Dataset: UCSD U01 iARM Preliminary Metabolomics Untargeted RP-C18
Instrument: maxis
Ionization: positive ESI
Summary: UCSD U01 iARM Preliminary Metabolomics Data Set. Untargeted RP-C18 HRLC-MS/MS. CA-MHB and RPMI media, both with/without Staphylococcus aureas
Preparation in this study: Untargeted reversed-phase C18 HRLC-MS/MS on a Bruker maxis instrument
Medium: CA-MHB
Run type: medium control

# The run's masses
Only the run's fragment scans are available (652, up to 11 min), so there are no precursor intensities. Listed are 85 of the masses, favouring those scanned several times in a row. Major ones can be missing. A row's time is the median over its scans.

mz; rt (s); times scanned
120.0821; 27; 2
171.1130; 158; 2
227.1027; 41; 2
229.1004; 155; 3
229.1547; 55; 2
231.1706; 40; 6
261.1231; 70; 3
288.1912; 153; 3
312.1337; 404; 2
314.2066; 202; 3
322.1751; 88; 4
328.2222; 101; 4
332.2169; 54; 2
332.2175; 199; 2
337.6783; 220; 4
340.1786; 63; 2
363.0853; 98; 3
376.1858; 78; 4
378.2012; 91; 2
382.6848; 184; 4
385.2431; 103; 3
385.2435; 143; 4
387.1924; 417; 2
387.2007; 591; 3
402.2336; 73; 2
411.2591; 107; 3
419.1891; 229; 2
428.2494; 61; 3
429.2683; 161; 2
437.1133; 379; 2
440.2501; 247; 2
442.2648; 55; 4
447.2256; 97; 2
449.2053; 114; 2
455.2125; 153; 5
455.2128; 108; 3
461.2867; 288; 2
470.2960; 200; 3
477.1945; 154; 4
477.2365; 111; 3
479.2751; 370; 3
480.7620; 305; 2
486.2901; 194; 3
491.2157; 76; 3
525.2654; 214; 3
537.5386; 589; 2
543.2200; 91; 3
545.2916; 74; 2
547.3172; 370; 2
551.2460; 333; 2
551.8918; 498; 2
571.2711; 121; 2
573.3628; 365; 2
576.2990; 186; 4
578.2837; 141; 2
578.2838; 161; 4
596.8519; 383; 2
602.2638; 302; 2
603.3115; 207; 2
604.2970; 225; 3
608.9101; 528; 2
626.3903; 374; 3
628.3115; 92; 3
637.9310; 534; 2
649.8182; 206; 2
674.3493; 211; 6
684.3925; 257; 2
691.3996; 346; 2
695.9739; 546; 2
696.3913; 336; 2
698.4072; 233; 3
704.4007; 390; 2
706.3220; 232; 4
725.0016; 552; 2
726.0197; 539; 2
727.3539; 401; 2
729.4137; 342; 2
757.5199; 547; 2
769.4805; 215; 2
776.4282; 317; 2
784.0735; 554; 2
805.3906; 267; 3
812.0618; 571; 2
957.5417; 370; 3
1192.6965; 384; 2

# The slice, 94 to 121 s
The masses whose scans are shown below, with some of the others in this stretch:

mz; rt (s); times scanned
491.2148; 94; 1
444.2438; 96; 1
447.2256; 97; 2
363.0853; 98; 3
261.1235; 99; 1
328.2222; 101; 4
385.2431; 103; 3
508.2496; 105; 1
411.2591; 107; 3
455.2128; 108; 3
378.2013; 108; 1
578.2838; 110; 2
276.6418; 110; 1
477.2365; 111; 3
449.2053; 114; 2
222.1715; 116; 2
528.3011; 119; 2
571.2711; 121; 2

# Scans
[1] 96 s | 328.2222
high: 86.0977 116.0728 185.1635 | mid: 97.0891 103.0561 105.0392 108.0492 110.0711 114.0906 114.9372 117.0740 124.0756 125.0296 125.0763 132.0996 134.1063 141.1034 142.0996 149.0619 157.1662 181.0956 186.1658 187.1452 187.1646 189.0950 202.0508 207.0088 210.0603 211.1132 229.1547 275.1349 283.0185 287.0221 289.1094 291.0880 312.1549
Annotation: Ion formula probably C16H30N3O4+.

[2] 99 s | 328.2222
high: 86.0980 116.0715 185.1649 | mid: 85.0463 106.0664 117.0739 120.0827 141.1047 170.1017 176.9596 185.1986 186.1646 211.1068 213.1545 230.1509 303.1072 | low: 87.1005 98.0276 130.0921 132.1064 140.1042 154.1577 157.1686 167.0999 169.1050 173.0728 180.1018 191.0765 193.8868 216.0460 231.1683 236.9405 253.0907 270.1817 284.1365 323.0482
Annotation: C16H30N3O4+; most likely C16H29N3O4 as [M+H]+. No structure assigned. Confidence 0.77. Class: Carboxylic acids and derivatives.
Chance of each structure for C16H29N3O4 [M+H]+: Ile-Val-Pro, CCC(C)C(N)C(=O)NC(C(=O)N1CCCC1C(=O)O)C(C)C: 0.15; Leu-Val-Pro, CC(C)CC(N)C(=O)NC(C(=O)N1CCCC1C(=O)O)C(C)C: 0.13; Val-Leu-Pro, CC(C)CC(NC(=O)C(N)C(C)C)C(=O)N1CCCC1C(=O)O: 0.11; Val-Ile-Pro, CCC(C)C(NC(=O)C(N)C(C)C)C(=O)N1CCCC1C(=O)O: 0.10; none of these: 0.51
Annotated peaks: m/z 86.0980 C5H12N+; m/z 106.0664 C7H8N+; m/z 116.0715 C5H10NO2+; m/z 120.0827 C8H10N+; m/z 154.1577 C10H20N+ (loss of C6H10N2O4); m/z 157.1686 C9H21N2+ (loss of C7H9NO4); m/z 173.0728 C10H9N2O+; m/z 180.1018 C10H14NO2+ (loss of C6H16N2O2); m/z 185.1649 C10H21N2O+ (loss of C6H9NO3); m/z 211.1068 C10H15N2O3+ (loss of C6H15NO); m/z 230.1509 C10H20N3O3+ (loss of C6H10O); m/z 270.1817 C13H24N3O3+ (loss of C3H6O)

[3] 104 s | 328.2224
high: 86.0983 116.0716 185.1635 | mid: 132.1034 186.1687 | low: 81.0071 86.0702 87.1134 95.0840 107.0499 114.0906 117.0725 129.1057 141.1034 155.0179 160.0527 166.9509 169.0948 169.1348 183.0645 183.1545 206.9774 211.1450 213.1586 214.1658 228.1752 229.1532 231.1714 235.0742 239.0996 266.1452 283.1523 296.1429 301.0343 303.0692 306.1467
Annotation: C16H30N3O4+; most likely C16H29N3O4 as [M+H]+. No structure assigned. Confidence 0.93. Class: Carboxylic acids and derivatives.
Chance of each structure for C16H29N3O4 [M+H]+: Val-Leu-Pro, CC(C)CC(NC(=O)C(N)C(C)C)C(=O)N1CCCC1C(=O)O: 0.25; Val-Ile-Pro, CCC(C)C(NC(=O)C(N)C(C)C)C(=O)N1CCCC1C(=O)O: 0.10; none of these: 0.65
Annotated peaks: m/z 81.0071 C3HN2O+; m/z 86.0702 C3H8N3+; m/z 86.0983 C5H12N+; m/z 95.0840 C7H11+; m/z 107.0499 C7H7O+; m/z 114.0906 C6H12NO+; m/z 116.0716 C5H10NO2+; m/z 132.1034 C6H14NO2+ (loss of C10H16N2O2); m/z 141.1034 C7H13N2O+ (loss of C9H17NO3); m/z 169.1348 C9H17N2O+ (loss of C7H13NO3); m/z 185.1635 C10H21N2O+ (loss of C6H9NO3); m/z 211.1450 C11H19N2O2+ (loss of C5H11NO2); m/z 213.1586 C11H21N2O2+ (loss of C5H9NO2); m/z 229.1532 C11H21N2O3+ (loss of C5H9NO); m/z 231.1714 C11H23N2O3+ (loss of C5H7NO)

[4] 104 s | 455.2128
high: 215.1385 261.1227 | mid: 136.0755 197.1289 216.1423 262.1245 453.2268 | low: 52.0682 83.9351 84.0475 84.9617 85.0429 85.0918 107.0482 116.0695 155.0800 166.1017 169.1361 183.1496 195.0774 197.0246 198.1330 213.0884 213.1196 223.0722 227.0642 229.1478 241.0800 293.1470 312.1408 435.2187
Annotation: C20H31N4O8+; most likely C20H30N4O8 as [M+H]+. No structure assigned. Confidence 0.84.
Chance of each structure for C20H30N4O8 [M+H]+: CC(C)C(NC(=O)C1CCCN1C(=O)C(CCC(=O)O)NC(=O)C1CCC(=O)N1)C(=O)O (in silico): 0.13; none of these: 0.87
Annotated peaks: m/z 136.0755 C8H10NO+; m/z 169.1361 C9H17N2O+; m/z 183.1496 C10H19N2O+; m/z 195.0774 C9H11N2O3+; m/z 197.1289 C10H17N2O2+; m/z 213.0884 C9H13N2O4+; m/z 213.1196 C5H17N4O5+; m/z 215.1385 C10H19N2O3+; m/z 223.0722 C10H11N2O4+; m/z 227.0642 C4H11N4O7+; m/z 229.1478 C13H17N4+; m/z 293.1470 C10H21N4O6+ (loss of C10H10O2); m/z 312.1408 C10H22N3O8+ (loss of C10H9N)

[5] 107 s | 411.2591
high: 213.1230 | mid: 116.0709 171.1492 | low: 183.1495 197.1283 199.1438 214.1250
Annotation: Likely CC(C)C(N)C(=O)NC(C(=O)N1CCCC1C(=O)N1CCCC1C(=O)O)C(C)C or a close isomer (C20H34N4O5, [M+H]+). Confidence 0.76. Class: Polypeptides.
Annotated peaks: m/z 116.0709 C5H10NO2+; m/z 171.1492 C9H19N2O+; m/z 183.1495 C10H19N2O+; m/z 197.1283 C10H17N2O2+; m/z 199.1438 C10H19N2O2+; m/z 213.1230 C10H17N2O3+ (loss of C10H18N2O2)

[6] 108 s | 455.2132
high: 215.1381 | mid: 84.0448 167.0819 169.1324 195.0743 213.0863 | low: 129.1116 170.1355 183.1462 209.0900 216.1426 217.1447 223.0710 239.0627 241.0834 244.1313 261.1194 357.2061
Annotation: Ion formula probably C20H31N4O8+. Confidence 0.54.
Annotated peaks: m/z 84.0448 C4H6NO+; m/z 167.0819 C8H11N2O2+; m/z 169.1324 C9H17N2O+; m/z 195.0743 C4H11N4O5+; m/z 209.0900 C5H13N4O5+; m/z 213.0863 C9H13N2O4+; m/z 215.1381 C10H19N2O3+; m/z 223.0710 C10H11N2O4+; m/z 241.0834 C10H13N2O5+; m/z 261.1194 C9H17N4O5+ (loss of C11H14O3); m/z 357.2061 C17H29N2O6+ (loss of C3H2N2O2)

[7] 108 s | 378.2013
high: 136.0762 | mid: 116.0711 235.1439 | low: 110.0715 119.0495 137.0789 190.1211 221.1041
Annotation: Likely Tyr-Val-Pro, CC(C)C(NC(=O)C(N)Cc1ccc(O)cc1)C(=O)N1CCCC1C(=O)O or a close isomer (C19H27N3O5, [M+H]+). Confidence 0.77. Class: Carboxylic acids and derivatives.
Annotated peaks: m/z 110.0715 C5H8N3+; m/z 116.0711 C5H10NO2+; m/z 119.0495 C8H7O+; m/z 136.0762 C8H10NO+; m/z 235.1439 C13H19N2O2+ (loss of C6H9NO3)

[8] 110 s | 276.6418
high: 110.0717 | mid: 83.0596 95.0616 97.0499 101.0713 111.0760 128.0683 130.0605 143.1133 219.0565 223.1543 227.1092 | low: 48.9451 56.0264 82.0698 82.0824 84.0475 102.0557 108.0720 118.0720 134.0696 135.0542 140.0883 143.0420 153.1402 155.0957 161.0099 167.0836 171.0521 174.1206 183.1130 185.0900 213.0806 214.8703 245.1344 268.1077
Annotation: Not annotated.

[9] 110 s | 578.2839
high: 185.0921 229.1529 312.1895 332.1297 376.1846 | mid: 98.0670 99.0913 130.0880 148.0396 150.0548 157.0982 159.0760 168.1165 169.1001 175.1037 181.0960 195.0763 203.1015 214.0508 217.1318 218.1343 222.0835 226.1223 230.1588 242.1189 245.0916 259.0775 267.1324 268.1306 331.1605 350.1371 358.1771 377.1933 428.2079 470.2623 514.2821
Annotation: C24H44N5O9S+; most likely C24H43N5O9S as [M+H]+. No structure assigned. Confidence 0.82.
Annotated peaks: m/z 99.0913 C5H11N2+; m/z 130.0880 C6H12NO2+; m/z 148.0396 C8H6NO2+; m/z 150.0548 C8H8NO2+; m/z 157.0982 C7H13N2O2+; m/z 159.0760 C6H11N2O3+; m/z 169.1001 C13H13+; m/z 185.0921 C8H13N2O3+; m/z 195.0763 C9H11N2O3+; m/z 229.1529 C11H21N2O3+; m/z 332.1297 C13H22N3O5S+

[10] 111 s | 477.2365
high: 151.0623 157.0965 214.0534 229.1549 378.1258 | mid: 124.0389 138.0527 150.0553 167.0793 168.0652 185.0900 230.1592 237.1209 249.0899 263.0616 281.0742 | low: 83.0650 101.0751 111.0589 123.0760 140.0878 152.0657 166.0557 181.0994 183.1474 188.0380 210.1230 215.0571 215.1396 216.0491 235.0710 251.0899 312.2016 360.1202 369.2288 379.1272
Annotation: C20H37N4O7S+; most likely C20H36N4O7S as [M+H]+. No structure assigned. Confidence 0.84. Class: Polypeptides. This scan alone may not settle the call.
Chance of each structure for C20H36N4O7S [M+H]+: CCC(C)C(NC(=O)C1CCCN1C(=O)C(CCS(C)=O)NC(=O)C(N)C(C)O)C(=O)O (in silico): 0.07; CC(C)CC(NC(=O)C1CCCN1C(=O)C(CCS(C)=O)NC(=O)C(N)C(C)O)C(=O)O (in silico): 0.03; none of these: 0.90
Annotated peaks: m/z 123.0760 C3H11N2O3+; m/z 124.0389 C6H6NO2+; m/z 150.0553 C8H8NO2+; m/z 157.0965 C7H13N2O2+; m/z 168.0652 C8H10NO3+; m/z 188.0380 C7H10NO3S+; m/z 210.1230 C10H16N3O2+; m/z 214.0534 C9H12NO3S+; m/z 215.1396 C10H19N2O3+; m/z 229.1549 C11H21N2O3+; m/z 235.0710 C11H11N2O4+; m/z 237.1209 C7H17N4O5+; m/z 360.1202 C14H22N3O6S+ (loss of C6H15NO)

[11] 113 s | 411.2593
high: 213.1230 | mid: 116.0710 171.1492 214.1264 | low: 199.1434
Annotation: Likely CC(C)C(N)C(=O)NC(C(=O)N1CCCC1C(=O)N1CCCC1C(=O)O)C(C)C or a close isomer (C20H34N4O5, [M+H]+). Confidence 0.78. Class: Polypeptides.
Annotated peaks: m/z 116.0710 C5H10NO2+; m/z 171.1492 C9H19N2O+; m/z 199.1434 C10H19N2O2+; m/z 213.1230 C10H17N2O3+ (loss of C10H18N2O2)

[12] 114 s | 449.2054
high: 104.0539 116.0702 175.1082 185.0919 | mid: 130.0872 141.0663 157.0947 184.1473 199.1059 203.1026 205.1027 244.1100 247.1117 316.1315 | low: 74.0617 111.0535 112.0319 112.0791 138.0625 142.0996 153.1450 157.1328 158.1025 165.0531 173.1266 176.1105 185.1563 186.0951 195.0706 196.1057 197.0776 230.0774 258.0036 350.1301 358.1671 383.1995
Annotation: [M+H]+ of C18H32N4O7S; a weak lead is CSCCC(NC(=O)C(NC(=O)C(N)C(C)O)C(C)O)C(=O)N1CCCC1C(=O)O or something close to it. Confidence 0.56. Class: Carboxylic acids and derivatives.
Annotated peaks: m/z 74.0617 C3H8NO+; m/z 104.0539 C4H10NS+; m/z 116.0702 C5H10NO2+; m/z 130.0872 C6H12NO2+; m/z 141.0663 C6H9N2O2+; m/z 157.1328 C8H17N2O+; m/z 175.1082 C7H15N2O3+; m/z 185.0919 C8H13N2O3+; m/z 185.1563 C11H21O2+; m/z 197.0776 C5H13N2O6+; m/z 199.1059 C4H15N4O5+; m/z 203.1026 C8H15N2O4+; m/z 247.1117 C10H19N2O3S+; m/z 350.1301 C14H24NO7S+ (loss of C4H9N3); m/z 383.1995 C14H31N4O6S+ (loss of C4H2O)

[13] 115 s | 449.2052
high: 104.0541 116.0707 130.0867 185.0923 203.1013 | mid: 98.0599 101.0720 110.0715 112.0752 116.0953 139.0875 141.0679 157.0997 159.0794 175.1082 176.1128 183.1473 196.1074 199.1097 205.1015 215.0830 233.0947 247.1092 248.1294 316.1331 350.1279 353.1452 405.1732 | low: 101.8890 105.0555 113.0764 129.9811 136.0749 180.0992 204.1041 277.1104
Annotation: [M+H]+ of C18H32N4O7S; a weak lead is CSCCC(NC(=O)C(NC(=O)C(N)C(C)O)C(C)O)C(=O)N1CCCC1C(=O)O or something close to it. Confidence 0.55. Class: Carboxylic acids and derivatives.
Annotated peaks: m/z 98.0599 C5H8NO+; m/z 101.0720 C4H9N2O+; m/z 104.0541 C4H10NS+; m/z 110.0715 C5H8N3+; m/z 112.0752 C6H10NO+; m/z 116.0707 C5H10NO2+; m/z 130.0867 C6H12NO2+; m/z 139.0875 C7H11N2O+; m/z 141.0679 C6H9N2O2+; m/z 175.1082 C7H15N2O3+; m/z 180.0992 C5H14N3O4+; m/z 185.0923 C8H13N2O3+; m/z 196.1074 C9H14N3O2+; m/z 199.1097 C9H15N2O3+; m/z 203.1013 C8H15N2O4+; m/z 247.1092 C10H19N2O3S+; m/z 248.1294 C14H18NO3+; m/z 350.1279 C14H24NO7S+ (loss of C4H9N3); m/z 353.1452 C15H21N4O6+; m/z 405.1732 C17H29N2O7S+ (loss of CH4N2)

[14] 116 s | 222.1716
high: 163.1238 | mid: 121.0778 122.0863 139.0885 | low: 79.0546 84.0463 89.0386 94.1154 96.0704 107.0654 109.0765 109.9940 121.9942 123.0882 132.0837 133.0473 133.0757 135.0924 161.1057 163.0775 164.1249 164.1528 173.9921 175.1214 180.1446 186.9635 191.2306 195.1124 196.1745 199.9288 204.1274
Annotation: C11H20N5+; most likely C11H19N5 as [M+H]+. No structure assigned. This scan alone may not settle the call. Confidence 0.93.
Annotated peaks: m/z 79.0546 C6H7+ (loss of C5H13N5); m/z 89.0386 C7H5+ (loss of C4H15N5); m/z 109.0765 C6H9N2+ (loss of C5H11N3); m/z 121.0778 C7H9N2+ (loss of C4H11N3); m/z 133.0757 C8H9N2+ (loss of C3H11N3); m/z 135.0924 C8H11N2+ (loss of C3H9N3); m/z 163.1238 C10H15N2+ (loss of CH5N3)

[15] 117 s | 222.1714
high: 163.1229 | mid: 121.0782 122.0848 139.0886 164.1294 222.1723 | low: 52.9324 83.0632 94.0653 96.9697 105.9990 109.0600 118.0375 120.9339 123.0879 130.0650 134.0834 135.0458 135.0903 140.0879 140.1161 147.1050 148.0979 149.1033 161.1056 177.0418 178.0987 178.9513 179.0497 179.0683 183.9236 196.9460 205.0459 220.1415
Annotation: C11H20N5+; most likely C11H19N5 as [M+H]+. No structure assigned. This scan alone may not settle the call. Confidence 0.93.
Annotated peaks: m/z 94.0653 C6H8N+ (loss of C5H12N4); m/z 121.0782 C7H9N2+ (loss of C4H11N3); m/z 135.0903 C8H11N2+ (loss of C3H9N3); m/z 163.1229 C10H15N2+ (loss of CH5N3); m/z 222.1723 C11H20N5+ (precursor)

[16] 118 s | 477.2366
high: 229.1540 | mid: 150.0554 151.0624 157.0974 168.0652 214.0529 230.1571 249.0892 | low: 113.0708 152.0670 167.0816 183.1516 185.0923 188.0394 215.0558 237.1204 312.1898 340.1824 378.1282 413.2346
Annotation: C20H37N4O7S+; most likely C20H36N4O7S as [M+H]+. No structure assigned. Confidence 0.89. Class: Polypeptides.
Chance of each structure for C20H36N4O7S [M+H]+: CCC(C)C(NC(=O)C1CCCN1C(=O)C(CCS(C)=O)NC(=O)C(N)C(C)O)C(=O)O (in silico): 0.08; CC(C)CC(NC(=O)C1CCCN1C(=O)C(CCS(C)=O)NC(=O)C(N)C(C)O)C(=O)O (in silico): 0.03; none of these: 0.89
Annotated peaks: m/z 113.0708 C5H9N2O+; m/z 150.0554 C8H8NO2+; m/z 157.0974 C7H13N2O2+; m/z 167.0816 C8H11N2O2+; m/z 168.0652 C8H10NO3+; m/z 183.1516 C10H19N2O+; m/z 185.0923 C8H13N2O3+; m/z 229.1540 C11H21N2O3+

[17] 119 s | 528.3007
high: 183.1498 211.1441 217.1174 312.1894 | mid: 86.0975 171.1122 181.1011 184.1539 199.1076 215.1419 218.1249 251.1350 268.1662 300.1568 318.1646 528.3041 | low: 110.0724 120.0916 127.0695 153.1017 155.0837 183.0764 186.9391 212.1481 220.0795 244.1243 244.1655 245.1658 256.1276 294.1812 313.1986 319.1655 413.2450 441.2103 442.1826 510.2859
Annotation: C24H42N5O8+; most likely C24H41N5O8 as [M+H]+. No structure assigned. Confidence 0.95.
Chance of each structure for C24H41N5O8 [M+H]+: CC(C)CC(NC(=O)C1CCCN1)C(=O)NC(C(=O)N1CCCC1C(=O)NC(C(=O)O)C(C)O)C(C)O (in silico): 0.13; CCC(C)C(NC(=O)C1CCCN1)C(=O)NC(C(=O)N1CCCC1C(=O)NC(C(=O)O)C(C)O)C(C)O (in silico): 0.05; none of these: 0.82
Annotated peaks: m/z 86.0975 C5H12N+; m/z 110.0724 C5H8N3+; m/z 153.1017 C8H13N2O+; m/z 155.0837 C7H11N2O2+; m/z 181.1011 C14H13+; m/z 183.0764 C8H11N2O3+; m/z 183.1498 C10H19N2O+; m/z 199.1076 C9H15N2O3+; m/z 211.1441 C11H19N2O2+; m/z 218.1249 C7H16N5O3+; m/z 244.1243 C5H18N5O6+; m/z 244.1655 C11H22N3O3+; m/z 245.1658 C15H21N2O+; m/z 251.1350 C8H19N4O5+; m/z 268.1662 C13H22N3O3+; m/z 300.1568 C13H22N3O5+; m/z 528.3041 C24H42N5O8+ (precursor)

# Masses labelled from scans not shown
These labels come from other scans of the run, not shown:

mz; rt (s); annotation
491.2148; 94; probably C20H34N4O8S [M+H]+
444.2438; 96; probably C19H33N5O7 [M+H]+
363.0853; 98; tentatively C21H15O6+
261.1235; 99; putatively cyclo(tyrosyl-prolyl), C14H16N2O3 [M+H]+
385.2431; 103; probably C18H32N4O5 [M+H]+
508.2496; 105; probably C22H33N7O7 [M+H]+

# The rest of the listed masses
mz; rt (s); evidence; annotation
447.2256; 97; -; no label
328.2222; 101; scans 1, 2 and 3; probably C16H29N3O4 [M+H]+
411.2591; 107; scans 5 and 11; likely CC(C)C(N)C(=O)NC(C(=O)N1CCCC1C(=O)N1CCCC1C(=O)O)C(C)C or an isomer, C20H34N4O5 [M+H]+
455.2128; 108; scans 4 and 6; probably C20H30N4O8 [M+H]+
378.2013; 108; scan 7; likely Tyr-Val-Pro or an isomer, C19H27N3O5 [M+H]+
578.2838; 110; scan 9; probably C24H43N5O9S [M+H]+
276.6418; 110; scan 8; no label
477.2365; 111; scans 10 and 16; probably C20H36N4O7S [M+H]+
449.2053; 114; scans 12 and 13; tentatively CSCCC(NC(=O)C(NC(=O)C(N)C(C)O)C(C)O)C(=O)N1CCCC1C(=O)O or an isomer, C18H32N4O7S [M+H]+
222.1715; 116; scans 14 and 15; probably C11H19N5 [M+H]+
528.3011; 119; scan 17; probably C24H41N5O8 [M+H]+
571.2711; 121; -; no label